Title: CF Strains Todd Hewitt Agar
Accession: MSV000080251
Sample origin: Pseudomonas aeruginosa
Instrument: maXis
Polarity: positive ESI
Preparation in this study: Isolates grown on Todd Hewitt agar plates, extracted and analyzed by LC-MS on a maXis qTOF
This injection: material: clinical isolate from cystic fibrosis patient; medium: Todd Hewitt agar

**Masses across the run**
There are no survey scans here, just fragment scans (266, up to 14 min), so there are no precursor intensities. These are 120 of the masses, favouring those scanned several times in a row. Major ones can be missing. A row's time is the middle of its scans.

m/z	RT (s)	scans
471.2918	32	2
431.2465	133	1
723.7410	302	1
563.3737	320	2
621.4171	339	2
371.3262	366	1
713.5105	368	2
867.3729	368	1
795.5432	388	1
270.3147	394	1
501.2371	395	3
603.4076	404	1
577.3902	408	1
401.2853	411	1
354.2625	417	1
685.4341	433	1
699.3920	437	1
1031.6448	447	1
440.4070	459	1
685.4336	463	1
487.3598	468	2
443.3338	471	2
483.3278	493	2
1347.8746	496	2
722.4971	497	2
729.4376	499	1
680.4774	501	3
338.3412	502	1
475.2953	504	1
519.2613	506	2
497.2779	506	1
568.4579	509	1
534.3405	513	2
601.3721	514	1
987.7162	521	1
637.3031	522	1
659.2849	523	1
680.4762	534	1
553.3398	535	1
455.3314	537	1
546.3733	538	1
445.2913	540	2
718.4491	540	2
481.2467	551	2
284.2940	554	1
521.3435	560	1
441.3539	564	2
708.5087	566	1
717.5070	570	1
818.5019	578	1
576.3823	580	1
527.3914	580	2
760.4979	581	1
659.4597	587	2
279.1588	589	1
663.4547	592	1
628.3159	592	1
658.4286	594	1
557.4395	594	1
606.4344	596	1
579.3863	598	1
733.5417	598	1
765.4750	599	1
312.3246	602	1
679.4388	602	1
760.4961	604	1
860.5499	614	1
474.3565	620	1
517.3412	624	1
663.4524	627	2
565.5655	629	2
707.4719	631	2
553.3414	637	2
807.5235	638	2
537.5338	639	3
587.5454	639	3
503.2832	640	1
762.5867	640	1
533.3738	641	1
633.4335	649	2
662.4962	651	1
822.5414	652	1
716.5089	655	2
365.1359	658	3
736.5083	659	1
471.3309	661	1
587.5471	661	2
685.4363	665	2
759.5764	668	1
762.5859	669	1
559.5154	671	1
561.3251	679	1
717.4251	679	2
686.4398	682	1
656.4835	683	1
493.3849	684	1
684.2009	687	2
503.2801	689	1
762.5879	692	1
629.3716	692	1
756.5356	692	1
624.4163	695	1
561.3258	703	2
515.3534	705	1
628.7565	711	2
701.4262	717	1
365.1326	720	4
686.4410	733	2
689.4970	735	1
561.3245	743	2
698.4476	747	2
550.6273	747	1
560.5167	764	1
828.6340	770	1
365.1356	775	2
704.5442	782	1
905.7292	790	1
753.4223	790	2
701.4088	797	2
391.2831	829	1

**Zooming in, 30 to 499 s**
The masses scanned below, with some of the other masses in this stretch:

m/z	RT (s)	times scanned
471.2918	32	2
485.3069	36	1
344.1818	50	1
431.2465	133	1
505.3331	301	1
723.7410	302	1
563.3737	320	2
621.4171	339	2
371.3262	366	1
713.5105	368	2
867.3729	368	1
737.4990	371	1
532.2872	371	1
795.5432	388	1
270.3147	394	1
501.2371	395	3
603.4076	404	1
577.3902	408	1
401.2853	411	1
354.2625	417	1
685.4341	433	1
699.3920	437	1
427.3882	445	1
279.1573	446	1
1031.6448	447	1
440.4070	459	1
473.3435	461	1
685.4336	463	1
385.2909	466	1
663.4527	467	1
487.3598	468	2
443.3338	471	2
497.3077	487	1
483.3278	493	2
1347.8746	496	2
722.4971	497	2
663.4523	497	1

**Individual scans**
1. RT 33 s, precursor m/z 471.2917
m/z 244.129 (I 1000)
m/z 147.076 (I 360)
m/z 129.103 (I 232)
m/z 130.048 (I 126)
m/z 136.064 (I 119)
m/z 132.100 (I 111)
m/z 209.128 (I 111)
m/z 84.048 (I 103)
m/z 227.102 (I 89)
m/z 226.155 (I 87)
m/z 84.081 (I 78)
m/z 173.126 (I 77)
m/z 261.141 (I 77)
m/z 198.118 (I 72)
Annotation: Likely formula C21H38N6O6 ([M+H]+, ion C21H39N6O6+). This scan alone may not settle the call. Estimated probability 0.89.
Assigned peaks:
m/z 244.129 C10H18N3O4+
m/z 226.155 C11H20N3O2+
m/z 209.128 C11H17N2O2+
m/z 147.076 C5H11N2O3+
m/z 129.103 C6H13N2O+
m/z 84.081 C5H10N+
Ranked candidates for C21H38N6O6 [M+H]+:
CC(C)C(NC(=O)C(N)CCCCN)C(=O)N1CCCC1C(=O)NC(CCC(N)=O)C(=O)O (in silico): 14%
none of these: 86%

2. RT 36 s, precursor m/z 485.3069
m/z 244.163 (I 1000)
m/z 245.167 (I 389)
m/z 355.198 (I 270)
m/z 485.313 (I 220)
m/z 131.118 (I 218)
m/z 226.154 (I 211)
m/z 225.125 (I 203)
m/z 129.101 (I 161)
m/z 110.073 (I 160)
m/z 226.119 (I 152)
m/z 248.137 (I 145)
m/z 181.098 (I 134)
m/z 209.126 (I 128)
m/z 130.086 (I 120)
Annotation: Unknown.

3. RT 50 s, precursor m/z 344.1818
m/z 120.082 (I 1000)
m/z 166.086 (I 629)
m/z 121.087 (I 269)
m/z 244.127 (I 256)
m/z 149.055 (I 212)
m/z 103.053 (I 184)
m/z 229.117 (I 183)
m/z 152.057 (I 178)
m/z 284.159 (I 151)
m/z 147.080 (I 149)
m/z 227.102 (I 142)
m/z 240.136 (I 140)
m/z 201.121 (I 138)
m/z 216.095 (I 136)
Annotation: Precursor loses C2H4O2 to 284.159.

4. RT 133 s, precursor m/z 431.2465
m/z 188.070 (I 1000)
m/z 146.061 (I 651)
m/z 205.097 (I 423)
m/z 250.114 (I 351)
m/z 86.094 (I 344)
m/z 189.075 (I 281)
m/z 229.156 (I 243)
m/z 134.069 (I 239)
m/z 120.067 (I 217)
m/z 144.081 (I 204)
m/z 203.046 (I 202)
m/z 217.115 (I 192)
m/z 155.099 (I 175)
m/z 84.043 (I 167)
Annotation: Low-mass fragments fit 144.081 C10H10N+.

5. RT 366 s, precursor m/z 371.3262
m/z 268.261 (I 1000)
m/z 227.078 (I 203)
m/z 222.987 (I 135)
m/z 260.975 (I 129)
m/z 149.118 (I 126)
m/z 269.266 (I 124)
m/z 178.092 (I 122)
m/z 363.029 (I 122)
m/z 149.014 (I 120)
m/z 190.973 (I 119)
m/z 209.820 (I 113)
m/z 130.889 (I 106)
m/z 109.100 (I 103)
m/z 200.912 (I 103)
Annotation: Composition C21H43N2O3+; not identified further. This scan alone may not settle the call. Much of the strong signal is not assigned to this ion.

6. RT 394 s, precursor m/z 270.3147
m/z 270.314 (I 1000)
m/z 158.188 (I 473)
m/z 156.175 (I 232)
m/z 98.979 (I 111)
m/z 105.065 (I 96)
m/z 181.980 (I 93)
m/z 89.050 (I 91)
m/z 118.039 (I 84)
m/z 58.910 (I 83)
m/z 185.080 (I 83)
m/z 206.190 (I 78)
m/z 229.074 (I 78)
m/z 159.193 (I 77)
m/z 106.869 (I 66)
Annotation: Ion formula probably C18H40N+.

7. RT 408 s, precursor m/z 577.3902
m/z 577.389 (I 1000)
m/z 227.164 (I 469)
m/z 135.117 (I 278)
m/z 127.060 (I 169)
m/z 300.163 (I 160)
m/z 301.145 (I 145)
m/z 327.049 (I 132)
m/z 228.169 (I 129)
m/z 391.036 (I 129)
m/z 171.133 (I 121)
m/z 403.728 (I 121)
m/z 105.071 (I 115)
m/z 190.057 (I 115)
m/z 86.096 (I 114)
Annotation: Low-mass fragments fit 135.117 C10H15+, 105.071 C8H9+, 86.096 C5H12N+. Commonly read as 86.096 (leucine or isoleucine immonium), though other structures fit.

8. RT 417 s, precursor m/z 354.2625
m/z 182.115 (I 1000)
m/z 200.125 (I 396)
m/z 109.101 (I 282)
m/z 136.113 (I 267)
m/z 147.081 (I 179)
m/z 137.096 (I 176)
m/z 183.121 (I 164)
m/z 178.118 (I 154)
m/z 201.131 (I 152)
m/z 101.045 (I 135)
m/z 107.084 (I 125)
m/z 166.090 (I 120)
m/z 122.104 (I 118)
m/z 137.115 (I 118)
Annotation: Ion formula probably C20H36NO4+. Much of the strong signal is not assigned to this ion.

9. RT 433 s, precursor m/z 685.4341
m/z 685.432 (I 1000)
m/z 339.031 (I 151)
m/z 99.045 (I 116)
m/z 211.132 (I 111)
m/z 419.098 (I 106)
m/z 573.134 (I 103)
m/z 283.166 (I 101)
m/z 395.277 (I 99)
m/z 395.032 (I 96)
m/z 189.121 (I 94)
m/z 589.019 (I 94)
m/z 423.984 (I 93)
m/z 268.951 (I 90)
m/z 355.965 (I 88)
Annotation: Ion formula probably C42H63NaO4P+. This ion alone may not settle the call.

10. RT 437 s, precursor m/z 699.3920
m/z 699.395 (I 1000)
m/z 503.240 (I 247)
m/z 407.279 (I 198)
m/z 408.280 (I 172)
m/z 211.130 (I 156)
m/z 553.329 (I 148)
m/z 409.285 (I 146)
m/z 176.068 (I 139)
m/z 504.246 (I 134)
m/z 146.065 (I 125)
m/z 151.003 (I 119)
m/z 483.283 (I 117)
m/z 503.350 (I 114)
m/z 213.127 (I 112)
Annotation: Composition C34H60NaO13+; not identified further. This scan alone may not settle the call.

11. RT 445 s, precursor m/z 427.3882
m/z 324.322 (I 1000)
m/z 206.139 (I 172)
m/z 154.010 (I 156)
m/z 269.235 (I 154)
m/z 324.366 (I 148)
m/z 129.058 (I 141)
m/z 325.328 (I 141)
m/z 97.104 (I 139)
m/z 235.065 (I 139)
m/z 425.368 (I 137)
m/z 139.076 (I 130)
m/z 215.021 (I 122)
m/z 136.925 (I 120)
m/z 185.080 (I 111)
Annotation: Composition C25H51N2O3+; not identified further. This scan alone may not settle the call. Much of the strong signal is not assigned to this ion.

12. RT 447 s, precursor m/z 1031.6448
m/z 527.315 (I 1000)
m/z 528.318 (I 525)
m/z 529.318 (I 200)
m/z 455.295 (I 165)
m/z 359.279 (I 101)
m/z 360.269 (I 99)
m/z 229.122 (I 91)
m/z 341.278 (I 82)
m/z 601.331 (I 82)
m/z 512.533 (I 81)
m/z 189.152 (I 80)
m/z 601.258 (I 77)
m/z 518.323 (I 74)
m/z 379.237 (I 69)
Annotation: Ion formula probably C52H96NaO18+. This scan alone may not settle the call. Much of the strong signal is not assigned to this ion.

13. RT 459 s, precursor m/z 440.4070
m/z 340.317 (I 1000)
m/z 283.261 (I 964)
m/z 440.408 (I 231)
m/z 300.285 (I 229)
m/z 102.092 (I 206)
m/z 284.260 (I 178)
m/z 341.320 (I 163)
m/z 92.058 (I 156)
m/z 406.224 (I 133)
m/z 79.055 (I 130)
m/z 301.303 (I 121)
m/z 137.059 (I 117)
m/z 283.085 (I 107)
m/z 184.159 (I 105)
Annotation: Ion formula probably C27H54NO3+. This scan alone may not settle the call.

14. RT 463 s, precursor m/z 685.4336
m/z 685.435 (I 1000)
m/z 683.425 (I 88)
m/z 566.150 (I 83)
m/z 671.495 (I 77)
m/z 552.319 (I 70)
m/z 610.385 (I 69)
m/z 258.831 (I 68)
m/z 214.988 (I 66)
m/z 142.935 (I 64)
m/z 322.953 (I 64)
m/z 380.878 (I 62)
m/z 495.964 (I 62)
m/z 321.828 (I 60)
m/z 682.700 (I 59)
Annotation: Ion formula probably C42H63NaO4P+. This ion alone may not settle the call.

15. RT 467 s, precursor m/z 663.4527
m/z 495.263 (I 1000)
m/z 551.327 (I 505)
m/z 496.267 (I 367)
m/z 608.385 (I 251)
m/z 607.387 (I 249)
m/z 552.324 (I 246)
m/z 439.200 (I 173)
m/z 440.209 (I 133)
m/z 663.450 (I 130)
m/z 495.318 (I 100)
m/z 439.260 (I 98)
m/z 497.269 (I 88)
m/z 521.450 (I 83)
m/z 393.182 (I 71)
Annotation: [M+H]+ of C42H63O4P; best candidate, uncertain: Tris(2,4-di-tert-butylphenyl)phosphate, CC(C)(C)c1ccc(OP(=O)(Oc2ccc(C(C)(C)C)cc2C(C)(C)C)Oc2ccc(C(C)(C)C)cc2C(C)(C)C)c(C(C)(C)C)c1. Estimated probability 0.56.
Assigned peaks:
m/z 663.450 C42H64O4P+ (precursor)
m/z 607.387 C38H56O4P+
m/z 551.327 C34H48O4P+
m/z 495.263 C30H40O4P+
m/z 439.200 C26H32O4P+
Ranked candidates for C42H63O4P [M+H]+:
Tris(2,4-di-tert-butylphenyl)phosphate, CC(C)(C)c1ccc(OP(=O)(Oc2ccc(C(C)(C)C)cc2C(C)(C)C)Oc2ccc(C(C)(C)C)cc2C(C)(C)C)c(C(C)(C)C)c1: 56%
none of these: 44%

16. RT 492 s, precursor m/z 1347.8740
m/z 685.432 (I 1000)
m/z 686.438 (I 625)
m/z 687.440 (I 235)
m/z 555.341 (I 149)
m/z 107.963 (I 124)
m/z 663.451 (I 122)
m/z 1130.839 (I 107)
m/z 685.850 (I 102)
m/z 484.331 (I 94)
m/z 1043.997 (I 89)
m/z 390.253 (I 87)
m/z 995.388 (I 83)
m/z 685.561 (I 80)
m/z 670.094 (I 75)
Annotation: Composition C84H126NaO8P2+; not identified further. This ion alone may not settle the call. Much of the strong signal is not assigned to this ion.

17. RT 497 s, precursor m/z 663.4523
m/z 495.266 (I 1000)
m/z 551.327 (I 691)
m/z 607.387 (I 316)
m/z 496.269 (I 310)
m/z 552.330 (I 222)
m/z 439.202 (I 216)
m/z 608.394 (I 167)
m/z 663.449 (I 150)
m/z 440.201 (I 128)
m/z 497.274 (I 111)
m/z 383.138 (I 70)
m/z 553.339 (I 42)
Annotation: Neutral formula C42H63O4P ([M+H]+); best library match Tris(2,4-di-tert-butylphenyl)phosphate, SMILES CC(C)(C)c1ccc(OP(=O)(Oc2ccc(C(C)(C)C)cc2C(C)(C)C)Oc2ccc(C(C)(C)C)cc2C(C)(C)C)c(C(C)(C)C)c1.
Assigned peaks:
m/z 663.449 C42H64O4P+ (precursor)
m/z 607.387 C38H56O4P+
m/z 553.339 C34H50O4P+
m/z 551.327 C34H48O4P+
m/z 495.266 C30H40O4P+
m/z 439.202 C26H32O4P+
m/z 383.138 C22H24O4P+

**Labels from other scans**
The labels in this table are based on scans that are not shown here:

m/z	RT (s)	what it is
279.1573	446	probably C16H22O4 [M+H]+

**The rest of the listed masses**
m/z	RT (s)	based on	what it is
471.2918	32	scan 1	probably C21H38N6O6 [M+H]+
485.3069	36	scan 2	not assigned
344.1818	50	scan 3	not assigned
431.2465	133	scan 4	not assigned
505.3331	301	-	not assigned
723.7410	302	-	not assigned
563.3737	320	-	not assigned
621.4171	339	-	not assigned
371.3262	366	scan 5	probably C21H43N2O3+ (the spectrum may be mixed)
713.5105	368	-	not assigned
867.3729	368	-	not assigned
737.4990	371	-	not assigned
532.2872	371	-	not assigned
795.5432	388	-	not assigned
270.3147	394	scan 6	tentatively C18H40N+
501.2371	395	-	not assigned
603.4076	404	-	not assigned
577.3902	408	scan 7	not assigned
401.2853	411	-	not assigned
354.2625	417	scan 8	tentatively C20H36NO4+ (the spectrum may be mixed)
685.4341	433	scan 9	tentatively C42H63NaO4P+
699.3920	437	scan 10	probably C34H60NaO13+
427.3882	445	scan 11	probably C25H51N2O3+ (the spectrum may be mixed)
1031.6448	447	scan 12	tentatively C52H96NaO18+ (the spectrum may be mixed)
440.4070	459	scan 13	tentatively C27H54NO3+
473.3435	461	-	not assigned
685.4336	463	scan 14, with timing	probably [M+Na]+ of the molecule that gives 663.4527 (tentatively Tris(2,4-di-tert-butylphenyl)phosphate), usually a lab contaminant
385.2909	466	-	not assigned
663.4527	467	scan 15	tentatively Tris(2,4-di-tert-butylphenyl)phosphate, C42H63O4P [M+H]+, usually a lab contaminant
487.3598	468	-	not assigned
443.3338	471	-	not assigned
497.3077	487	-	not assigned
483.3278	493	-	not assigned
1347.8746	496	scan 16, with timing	probably [2M+Na]+ of the molecule that gives 663.4523 (putatively Tris(2,4-di-tert-butylphenyl)phosphate), usually a lab contaminant
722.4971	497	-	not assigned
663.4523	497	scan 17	putatively Tris(2,4-di-tert-butylphenyl)phosphate, C42H63O4P [M+H]+, usually a lab contaminant

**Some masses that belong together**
- At 467 s, 2 masses probably come from one molecule, tentatively Tris(2,4-di-tert-butylphenyl)phosphate (C42H63O4P), usually a lab contaminant: 663.4527 [M+H]+ and 685.4336 [M+Na]+.
- At 497 s, 2 masses probably come from one molecule, putatively Tris(2,4-di-tert-butylphenyl)phosphate (C42H63O4P), usually a lab contaminant: 663.4523 [M+H]+ and 1347.8746 [2M+Na]+.